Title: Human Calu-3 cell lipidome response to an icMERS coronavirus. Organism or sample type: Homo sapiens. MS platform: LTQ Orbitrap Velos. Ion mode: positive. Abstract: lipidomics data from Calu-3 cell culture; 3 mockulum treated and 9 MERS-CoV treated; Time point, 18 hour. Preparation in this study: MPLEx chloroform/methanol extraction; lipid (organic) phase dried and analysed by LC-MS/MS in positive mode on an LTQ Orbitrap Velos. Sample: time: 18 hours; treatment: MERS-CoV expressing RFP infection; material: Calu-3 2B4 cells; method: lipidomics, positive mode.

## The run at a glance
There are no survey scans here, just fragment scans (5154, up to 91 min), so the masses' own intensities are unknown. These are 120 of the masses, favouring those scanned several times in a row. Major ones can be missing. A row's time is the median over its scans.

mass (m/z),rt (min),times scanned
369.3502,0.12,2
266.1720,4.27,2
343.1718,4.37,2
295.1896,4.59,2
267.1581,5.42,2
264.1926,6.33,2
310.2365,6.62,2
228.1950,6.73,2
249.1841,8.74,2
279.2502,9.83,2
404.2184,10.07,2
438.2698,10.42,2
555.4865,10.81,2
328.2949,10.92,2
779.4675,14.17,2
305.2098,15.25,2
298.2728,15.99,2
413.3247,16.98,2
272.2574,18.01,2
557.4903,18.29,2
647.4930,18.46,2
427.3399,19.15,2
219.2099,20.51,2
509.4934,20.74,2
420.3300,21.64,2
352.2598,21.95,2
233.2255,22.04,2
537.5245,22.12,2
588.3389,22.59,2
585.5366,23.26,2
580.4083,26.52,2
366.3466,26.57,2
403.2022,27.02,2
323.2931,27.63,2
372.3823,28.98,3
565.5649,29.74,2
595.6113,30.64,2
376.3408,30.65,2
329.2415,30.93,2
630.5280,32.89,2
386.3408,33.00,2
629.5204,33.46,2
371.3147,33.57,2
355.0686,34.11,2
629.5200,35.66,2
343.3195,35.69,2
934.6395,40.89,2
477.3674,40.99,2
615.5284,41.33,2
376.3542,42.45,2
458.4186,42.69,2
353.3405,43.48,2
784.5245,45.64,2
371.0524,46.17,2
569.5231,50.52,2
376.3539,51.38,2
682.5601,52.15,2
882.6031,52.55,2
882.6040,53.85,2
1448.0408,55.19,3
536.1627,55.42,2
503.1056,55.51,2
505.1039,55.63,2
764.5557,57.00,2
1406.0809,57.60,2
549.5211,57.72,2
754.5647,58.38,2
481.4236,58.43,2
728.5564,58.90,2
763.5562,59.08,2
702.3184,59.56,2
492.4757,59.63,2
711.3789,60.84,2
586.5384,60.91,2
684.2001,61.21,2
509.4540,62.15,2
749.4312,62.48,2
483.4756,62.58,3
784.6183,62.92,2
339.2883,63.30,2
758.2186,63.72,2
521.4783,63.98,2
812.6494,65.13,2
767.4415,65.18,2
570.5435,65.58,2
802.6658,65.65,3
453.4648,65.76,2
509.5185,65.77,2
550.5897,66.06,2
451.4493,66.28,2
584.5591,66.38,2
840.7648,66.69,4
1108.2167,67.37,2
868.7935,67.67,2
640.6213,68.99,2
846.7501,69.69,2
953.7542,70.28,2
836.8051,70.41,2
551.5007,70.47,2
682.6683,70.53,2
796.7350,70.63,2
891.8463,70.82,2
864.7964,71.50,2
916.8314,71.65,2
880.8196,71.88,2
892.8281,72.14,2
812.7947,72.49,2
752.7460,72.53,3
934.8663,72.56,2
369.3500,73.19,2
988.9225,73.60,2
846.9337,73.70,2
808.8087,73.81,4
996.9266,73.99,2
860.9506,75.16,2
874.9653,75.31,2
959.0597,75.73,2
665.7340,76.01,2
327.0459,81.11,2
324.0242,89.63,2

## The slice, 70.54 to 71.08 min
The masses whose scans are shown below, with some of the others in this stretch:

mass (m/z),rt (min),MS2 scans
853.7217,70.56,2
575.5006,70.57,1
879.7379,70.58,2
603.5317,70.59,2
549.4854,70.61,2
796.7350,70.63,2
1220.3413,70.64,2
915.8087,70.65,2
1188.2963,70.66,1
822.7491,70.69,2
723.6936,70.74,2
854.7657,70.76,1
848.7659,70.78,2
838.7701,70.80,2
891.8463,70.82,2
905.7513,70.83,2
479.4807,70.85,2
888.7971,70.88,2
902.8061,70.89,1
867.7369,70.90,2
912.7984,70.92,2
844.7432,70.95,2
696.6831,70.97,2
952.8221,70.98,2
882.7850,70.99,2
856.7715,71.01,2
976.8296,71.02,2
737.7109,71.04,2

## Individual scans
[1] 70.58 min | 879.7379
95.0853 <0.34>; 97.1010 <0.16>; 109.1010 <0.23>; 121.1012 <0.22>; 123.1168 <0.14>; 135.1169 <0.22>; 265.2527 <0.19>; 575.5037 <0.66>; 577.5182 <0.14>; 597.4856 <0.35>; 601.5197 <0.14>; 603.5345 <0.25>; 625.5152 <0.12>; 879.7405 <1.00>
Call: Tentative composition C55H100NaO6+.
Peaks:
  95.0853: C7H11+
  97.1010: C7H13+
  109.1010: C8H13+
  121.1012: C9H13+
  123.1168: C9H15+
  135.1169: C10H15+
  265.2527: C18H33O+
  625.5152: C39H70NaO4+
  879.7405: precursor

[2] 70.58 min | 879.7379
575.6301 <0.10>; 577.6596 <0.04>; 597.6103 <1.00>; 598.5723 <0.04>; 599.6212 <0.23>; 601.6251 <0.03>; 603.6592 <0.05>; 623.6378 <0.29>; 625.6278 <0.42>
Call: Ion formula C55H100NaO6+; adduct and structure open. A better scan would help confirm this.

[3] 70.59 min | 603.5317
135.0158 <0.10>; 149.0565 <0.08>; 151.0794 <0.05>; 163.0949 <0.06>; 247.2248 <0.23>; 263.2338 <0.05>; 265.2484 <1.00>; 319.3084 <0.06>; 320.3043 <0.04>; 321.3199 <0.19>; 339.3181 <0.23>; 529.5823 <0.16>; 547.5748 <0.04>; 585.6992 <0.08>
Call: Ion formula C39H71O4+; adduct and structure open. A better scan would help confirm this. Some main peaks are unassigned, so the spectrum may be mixed.

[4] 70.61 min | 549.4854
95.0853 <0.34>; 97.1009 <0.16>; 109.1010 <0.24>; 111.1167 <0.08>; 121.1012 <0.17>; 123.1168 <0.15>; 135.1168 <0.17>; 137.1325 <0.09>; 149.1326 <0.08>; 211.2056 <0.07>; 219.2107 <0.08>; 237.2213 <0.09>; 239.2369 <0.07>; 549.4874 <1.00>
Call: Ion formula C35H65O4+; adduct and structure open.
Peaks:
  95.0853: C7H11+
  97.1009: C7H13+
  109.1010: C8H13+
  111.1167: C8H15+
  121.1012: C9H13+
  123.1168: C9H15+
  135.1168: C10H15+
  137.1325: C10H17+
  149.1326: C11H17+
  211.2056: C14H27O+
  219.2107: C16H27+
  237.2213: C16H29O+
  239.2369: C16H31O+
  549.4874: precursor

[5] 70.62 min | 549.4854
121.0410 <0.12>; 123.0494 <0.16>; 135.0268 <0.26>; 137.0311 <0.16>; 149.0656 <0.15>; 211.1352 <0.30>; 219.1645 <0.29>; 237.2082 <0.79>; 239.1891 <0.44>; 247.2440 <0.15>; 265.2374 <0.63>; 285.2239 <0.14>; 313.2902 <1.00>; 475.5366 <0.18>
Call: Tentative composition C35H65O4+. A better scan would help confirm this. Some main peaks are unassigned, so the spectrum may be mixed.

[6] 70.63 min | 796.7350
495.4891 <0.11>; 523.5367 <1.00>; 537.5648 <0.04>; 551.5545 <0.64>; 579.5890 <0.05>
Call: Ion formula C49H98NO6+; adduct and structure open. A better scan would help confirm this.

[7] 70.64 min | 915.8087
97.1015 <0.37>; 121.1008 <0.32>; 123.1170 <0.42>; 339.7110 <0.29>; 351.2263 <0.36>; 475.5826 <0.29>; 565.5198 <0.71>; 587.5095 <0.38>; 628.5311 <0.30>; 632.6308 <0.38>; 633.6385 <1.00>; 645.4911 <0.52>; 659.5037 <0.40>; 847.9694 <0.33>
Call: Tentative composition C57H107N2O6+. Another ion of the same compound would help confirm this.

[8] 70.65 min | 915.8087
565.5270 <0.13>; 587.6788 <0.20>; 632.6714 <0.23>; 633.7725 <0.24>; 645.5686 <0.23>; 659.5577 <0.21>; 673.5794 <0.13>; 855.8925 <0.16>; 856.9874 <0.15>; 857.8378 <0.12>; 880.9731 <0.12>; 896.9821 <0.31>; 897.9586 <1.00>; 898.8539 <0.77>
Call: Tentative composition C57H107N2O6+. Another ion of the same compound would help confirm this.

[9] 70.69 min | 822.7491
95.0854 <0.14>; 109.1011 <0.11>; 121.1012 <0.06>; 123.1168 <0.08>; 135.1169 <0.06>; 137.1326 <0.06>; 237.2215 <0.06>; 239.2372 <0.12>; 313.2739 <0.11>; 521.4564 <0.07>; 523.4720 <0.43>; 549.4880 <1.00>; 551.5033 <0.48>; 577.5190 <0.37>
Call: triacylglycerol; TG 48:1; C51H96O6; [M+NH4]+.
Peaks:
  95.0854: C7H11+
  109.1011: C8H13+
  121.1012: C9H13+
  123.1168: C9H15+
  135.1169: C10H15+
  137.1326: C10H17+
  237.2215: C16H29O+
  239.2372: C16H31O+
  313.2739: C19H37O3+
  521.4564: C33H61O4+
  523.4720: C33H63O4+
  549.4880: C35H65O4+
  551.5033: C35H67O4+
  577.5190: C37H69O4+

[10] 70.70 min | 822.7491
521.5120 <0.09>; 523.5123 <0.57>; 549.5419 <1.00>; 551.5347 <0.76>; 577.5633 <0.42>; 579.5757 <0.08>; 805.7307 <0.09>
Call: Tentative composition C51H100NO6+. A better scan would help confirm this.

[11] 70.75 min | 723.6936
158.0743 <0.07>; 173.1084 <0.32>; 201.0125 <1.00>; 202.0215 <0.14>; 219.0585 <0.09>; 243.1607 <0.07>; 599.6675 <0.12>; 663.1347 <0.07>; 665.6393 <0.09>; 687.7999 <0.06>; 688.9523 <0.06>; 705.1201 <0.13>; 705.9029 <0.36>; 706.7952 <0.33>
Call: Tentative composition C45H91N2O4+. Another ion of the same compound would help confirm this.

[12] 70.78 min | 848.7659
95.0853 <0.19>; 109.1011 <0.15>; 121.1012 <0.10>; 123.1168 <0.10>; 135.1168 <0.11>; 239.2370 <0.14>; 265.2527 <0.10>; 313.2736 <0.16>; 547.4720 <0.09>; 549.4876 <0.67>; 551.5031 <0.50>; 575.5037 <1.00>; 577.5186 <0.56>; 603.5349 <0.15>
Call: Level 3: TG 50:2 | C53H98O6 | [M+NH4]+. Only the total of carbons and double bonds is known.
Peaks:
  95.0853: C7H11+
  109.1011: C8H13+
  121.1012: C9H13+
  123.1168: C9H15+
  135.1168: C10H15+
  239.2370: C16H31O+
  265.2527: C18H33O+
  313.2736: C19H37O3+
  547.4720: C35H63O4+
  549.4876: C35H65O4+
  551.5031: C35H67O4+
  575.5037: C37H67O4+
  577.5186: C37H69O4+
  603.5349: C39H71O4+

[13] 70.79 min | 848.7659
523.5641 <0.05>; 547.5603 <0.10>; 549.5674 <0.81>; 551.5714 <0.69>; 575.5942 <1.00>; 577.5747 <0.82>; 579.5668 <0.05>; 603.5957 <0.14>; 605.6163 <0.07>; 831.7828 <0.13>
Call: Tentative composition C53H102NO6+. A better scan would help confirm this.

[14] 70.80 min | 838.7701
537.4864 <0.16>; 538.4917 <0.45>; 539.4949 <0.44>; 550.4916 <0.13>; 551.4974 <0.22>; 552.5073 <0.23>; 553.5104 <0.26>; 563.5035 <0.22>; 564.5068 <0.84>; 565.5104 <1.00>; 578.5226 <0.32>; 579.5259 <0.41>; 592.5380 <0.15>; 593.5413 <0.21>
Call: Not annotated.

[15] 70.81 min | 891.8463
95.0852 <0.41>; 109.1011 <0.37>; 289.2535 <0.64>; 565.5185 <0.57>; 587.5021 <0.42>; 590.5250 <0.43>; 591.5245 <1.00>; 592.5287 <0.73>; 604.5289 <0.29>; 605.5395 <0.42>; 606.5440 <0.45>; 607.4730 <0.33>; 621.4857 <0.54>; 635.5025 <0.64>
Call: Fragments with one fitting formula: 109.1011 C8H13+, 95.0852 C7H11+.

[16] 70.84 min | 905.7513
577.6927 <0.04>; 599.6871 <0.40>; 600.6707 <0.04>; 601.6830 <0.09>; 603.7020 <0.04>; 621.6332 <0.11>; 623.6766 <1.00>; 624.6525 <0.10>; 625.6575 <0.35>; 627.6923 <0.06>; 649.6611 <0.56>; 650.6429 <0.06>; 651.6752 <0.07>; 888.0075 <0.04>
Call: Ion formula C57H102NaO6+; adduct and structure open. A better scan would help confirm this.

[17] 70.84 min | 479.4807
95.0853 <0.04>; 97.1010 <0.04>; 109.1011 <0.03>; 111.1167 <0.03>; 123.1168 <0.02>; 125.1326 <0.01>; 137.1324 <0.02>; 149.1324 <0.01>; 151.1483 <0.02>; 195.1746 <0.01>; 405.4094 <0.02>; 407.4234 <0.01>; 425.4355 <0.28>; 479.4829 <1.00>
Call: Ion formula C32H63O2+; adduct and structure open.
Peaks:
  95.0853: C7H11+
  97.1010: C7H13+
  109.1011: C8H13+
  111.1167: C8H15+
  123.1168: C9H15+
  125.1326: C9H17+
  137.1324: C10H17+
  149.1324: C11H17+
  151.1483: C11H19+
  405.4094: C28H53O+ (C4H10O lost)
  407.4234: C28H55O+ (C4H8O lost)
  425.4355: C28H57O2+ (C4H6 lost)
  479.4829: precursor

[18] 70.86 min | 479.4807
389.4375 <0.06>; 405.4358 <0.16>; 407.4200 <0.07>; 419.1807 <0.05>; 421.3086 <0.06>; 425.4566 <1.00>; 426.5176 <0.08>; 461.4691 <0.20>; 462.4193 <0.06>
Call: Ion formula C32H63O2+; adduct and structure open. A better scan would help confirm this. Some main peaks are unassigned, so the spectrum may be mixed.

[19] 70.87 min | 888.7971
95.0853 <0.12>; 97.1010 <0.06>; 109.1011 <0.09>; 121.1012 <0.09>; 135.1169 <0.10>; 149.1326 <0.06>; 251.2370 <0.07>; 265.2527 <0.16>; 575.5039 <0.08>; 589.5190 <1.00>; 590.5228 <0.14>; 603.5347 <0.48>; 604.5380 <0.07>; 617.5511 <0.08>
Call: Level 3: TG 53:3 | C56H102O6 | [M+NH4]+.
Peaks:
  95.0853: C7H11+
  97.1010: C7H13+
  109.1011: C8H13+
  121.1012: C9H13+
  135.1169: C10H15+
  149.1326: C11H17+
  251.2370: C17H31O+
  265.2527: C18H33O+
  575.5039: C37H67O4+
  589.5190: C38H69O4+
  603.5347: C39H71O4+
  617.5511: C40H73O4+

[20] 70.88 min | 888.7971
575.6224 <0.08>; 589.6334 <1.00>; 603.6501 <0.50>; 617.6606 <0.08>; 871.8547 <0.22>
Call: Tentative composition C56H106NO6+.

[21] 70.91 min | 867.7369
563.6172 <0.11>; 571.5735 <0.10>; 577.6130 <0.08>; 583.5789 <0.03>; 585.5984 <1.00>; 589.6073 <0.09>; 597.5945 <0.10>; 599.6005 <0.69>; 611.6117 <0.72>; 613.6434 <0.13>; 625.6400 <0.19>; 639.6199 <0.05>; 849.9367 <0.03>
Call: Likely formula C54H100O6 ([M+Na]+, ion C54H100NaO6+). Class: Glycerolipids. A better scan would help confirm this.
Peaks:
  585.5984: C41H77O+

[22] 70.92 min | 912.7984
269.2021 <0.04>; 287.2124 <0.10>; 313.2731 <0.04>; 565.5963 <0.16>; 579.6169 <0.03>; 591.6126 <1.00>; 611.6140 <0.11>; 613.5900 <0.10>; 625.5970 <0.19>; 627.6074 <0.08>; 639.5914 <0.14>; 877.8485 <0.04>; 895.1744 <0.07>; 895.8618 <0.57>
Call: Tentative composition C58H106NO6+. A better scan would help confirm this.

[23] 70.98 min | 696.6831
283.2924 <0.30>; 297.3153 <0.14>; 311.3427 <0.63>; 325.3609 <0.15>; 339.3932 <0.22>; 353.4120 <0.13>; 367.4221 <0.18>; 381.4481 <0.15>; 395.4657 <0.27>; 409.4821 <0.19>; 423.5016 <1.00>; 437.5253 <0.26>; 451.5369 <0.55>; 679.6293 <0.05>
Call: Tentative composition C44H90NO4+. A better scan would help confirm this. Some main peaks are unassigned, so the spectrum may be mixed.

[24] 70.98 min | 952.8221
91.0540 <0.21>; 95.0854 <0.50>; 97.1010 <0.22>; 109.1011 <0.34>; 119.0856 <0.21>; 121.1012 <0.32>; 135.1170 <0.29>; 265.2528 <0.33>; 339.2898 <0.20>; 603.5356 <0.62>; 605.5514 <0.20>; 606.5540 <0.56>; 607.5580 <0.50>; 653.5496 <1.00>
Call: Fragments with one fitting formula: 135.1170 C10H15+, 121.1012 C9H13+, 119.0856 C9H11+, 109.1011 C8H13+, 97.1010 C7H13+, 95.0854 C7H11+, 91.0540 C7H7+.

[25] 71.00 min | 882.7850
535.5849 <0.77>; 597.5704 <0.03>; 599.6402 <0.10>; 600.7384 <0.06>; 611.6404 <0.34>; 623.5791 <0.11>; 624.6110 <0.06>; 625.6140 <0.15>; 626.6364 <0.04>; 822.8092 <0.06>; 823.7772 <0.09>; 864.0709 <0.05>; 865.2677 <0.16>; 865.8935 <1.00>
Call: Tentative composition C57H104NO5+. A better scan would help confirm this.

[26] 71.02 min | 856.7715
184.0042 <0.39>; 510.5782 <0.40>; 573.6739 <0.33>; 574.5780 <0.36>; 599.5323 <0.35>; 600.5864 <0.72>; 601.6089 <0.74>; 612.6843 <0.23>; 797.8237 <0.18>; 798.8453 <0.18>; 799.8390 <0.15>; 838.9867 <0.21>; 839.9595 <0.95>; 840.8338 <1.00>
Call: Tentative composition C55H102NO5+. A better scan would help confirm this.

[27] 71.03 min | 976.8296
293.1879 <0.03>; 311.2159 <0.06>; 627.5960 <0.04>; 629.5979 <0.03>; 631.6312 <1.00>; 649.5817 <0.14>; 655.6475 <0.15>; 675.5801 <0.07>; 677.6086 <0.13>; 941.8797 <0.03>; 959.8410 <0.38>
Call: Ion formula C63H110NO6+; adduct and structure open. A better scan would help confirm this.

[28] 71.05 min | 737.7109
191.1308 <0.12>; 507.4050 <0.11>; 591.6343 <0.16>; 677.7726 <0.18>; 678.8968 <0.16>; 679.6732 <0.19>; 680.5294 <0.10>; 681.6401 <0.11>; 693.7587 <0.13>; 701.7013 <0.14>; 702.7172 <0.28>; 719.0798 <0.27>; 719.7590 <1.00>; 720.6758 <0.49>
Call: Tentative composition C46H93N2O4+. Another ion of the same compound would help confirm this.

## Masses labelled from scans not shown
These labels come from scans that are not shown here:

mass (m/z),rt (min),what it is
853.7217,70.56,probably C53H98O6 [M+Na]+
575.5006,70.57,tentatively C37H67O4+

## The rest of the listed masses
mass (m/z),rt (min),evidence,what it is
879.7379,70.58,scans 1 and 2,tentatively C55H100NaO6+
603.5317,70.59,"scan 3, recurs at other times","probably C39H71O4+ (the spectrum may be mixed) (perhaps background, or a peak's tail)"
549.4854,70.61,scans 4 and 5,C35H65O4+
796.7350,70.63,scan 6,probably C49H98NO6+
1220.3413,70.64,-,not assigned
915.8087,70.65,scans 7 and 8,tentatively C57H107N2O6+
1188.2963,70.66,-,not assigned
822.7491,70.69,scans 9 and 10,"TG 48:1, C51H96O6 [M+NH4]+"
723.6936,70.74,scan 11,tentatively C45H91N2O4+
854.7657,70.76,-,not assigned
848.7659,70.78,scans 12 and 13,"TG 50:2, C53H98O6 [M+NH4]+"
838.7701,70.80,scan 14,not assigned
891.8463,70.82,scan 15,not assigned
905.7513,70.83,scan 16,probably C57H102NaO6+
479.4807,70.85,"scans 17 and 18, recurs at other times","C32H63O2+ (perhaps background, or a peak's tail)"
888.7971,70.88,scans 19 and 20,"TG 53:3, C56H102O6 [M+NH4]+"
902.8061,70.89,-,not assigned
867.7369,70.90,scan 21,probably C54H100O6 [M+Na]+
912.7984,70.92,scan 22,tentatively C58H106NO6+
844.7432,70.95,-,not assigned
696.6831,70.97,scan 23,tentatively C44H90NO4+ (the spectrum may be mixed)
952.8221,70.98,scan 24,not assigned
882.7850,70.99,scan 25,tentatively C57H104NO5+
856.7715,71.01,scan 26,tentatively C55H102NO5+
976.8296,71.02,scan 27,probably C63H110NO6+
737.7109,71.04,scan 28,tentatively C46H93N2O4+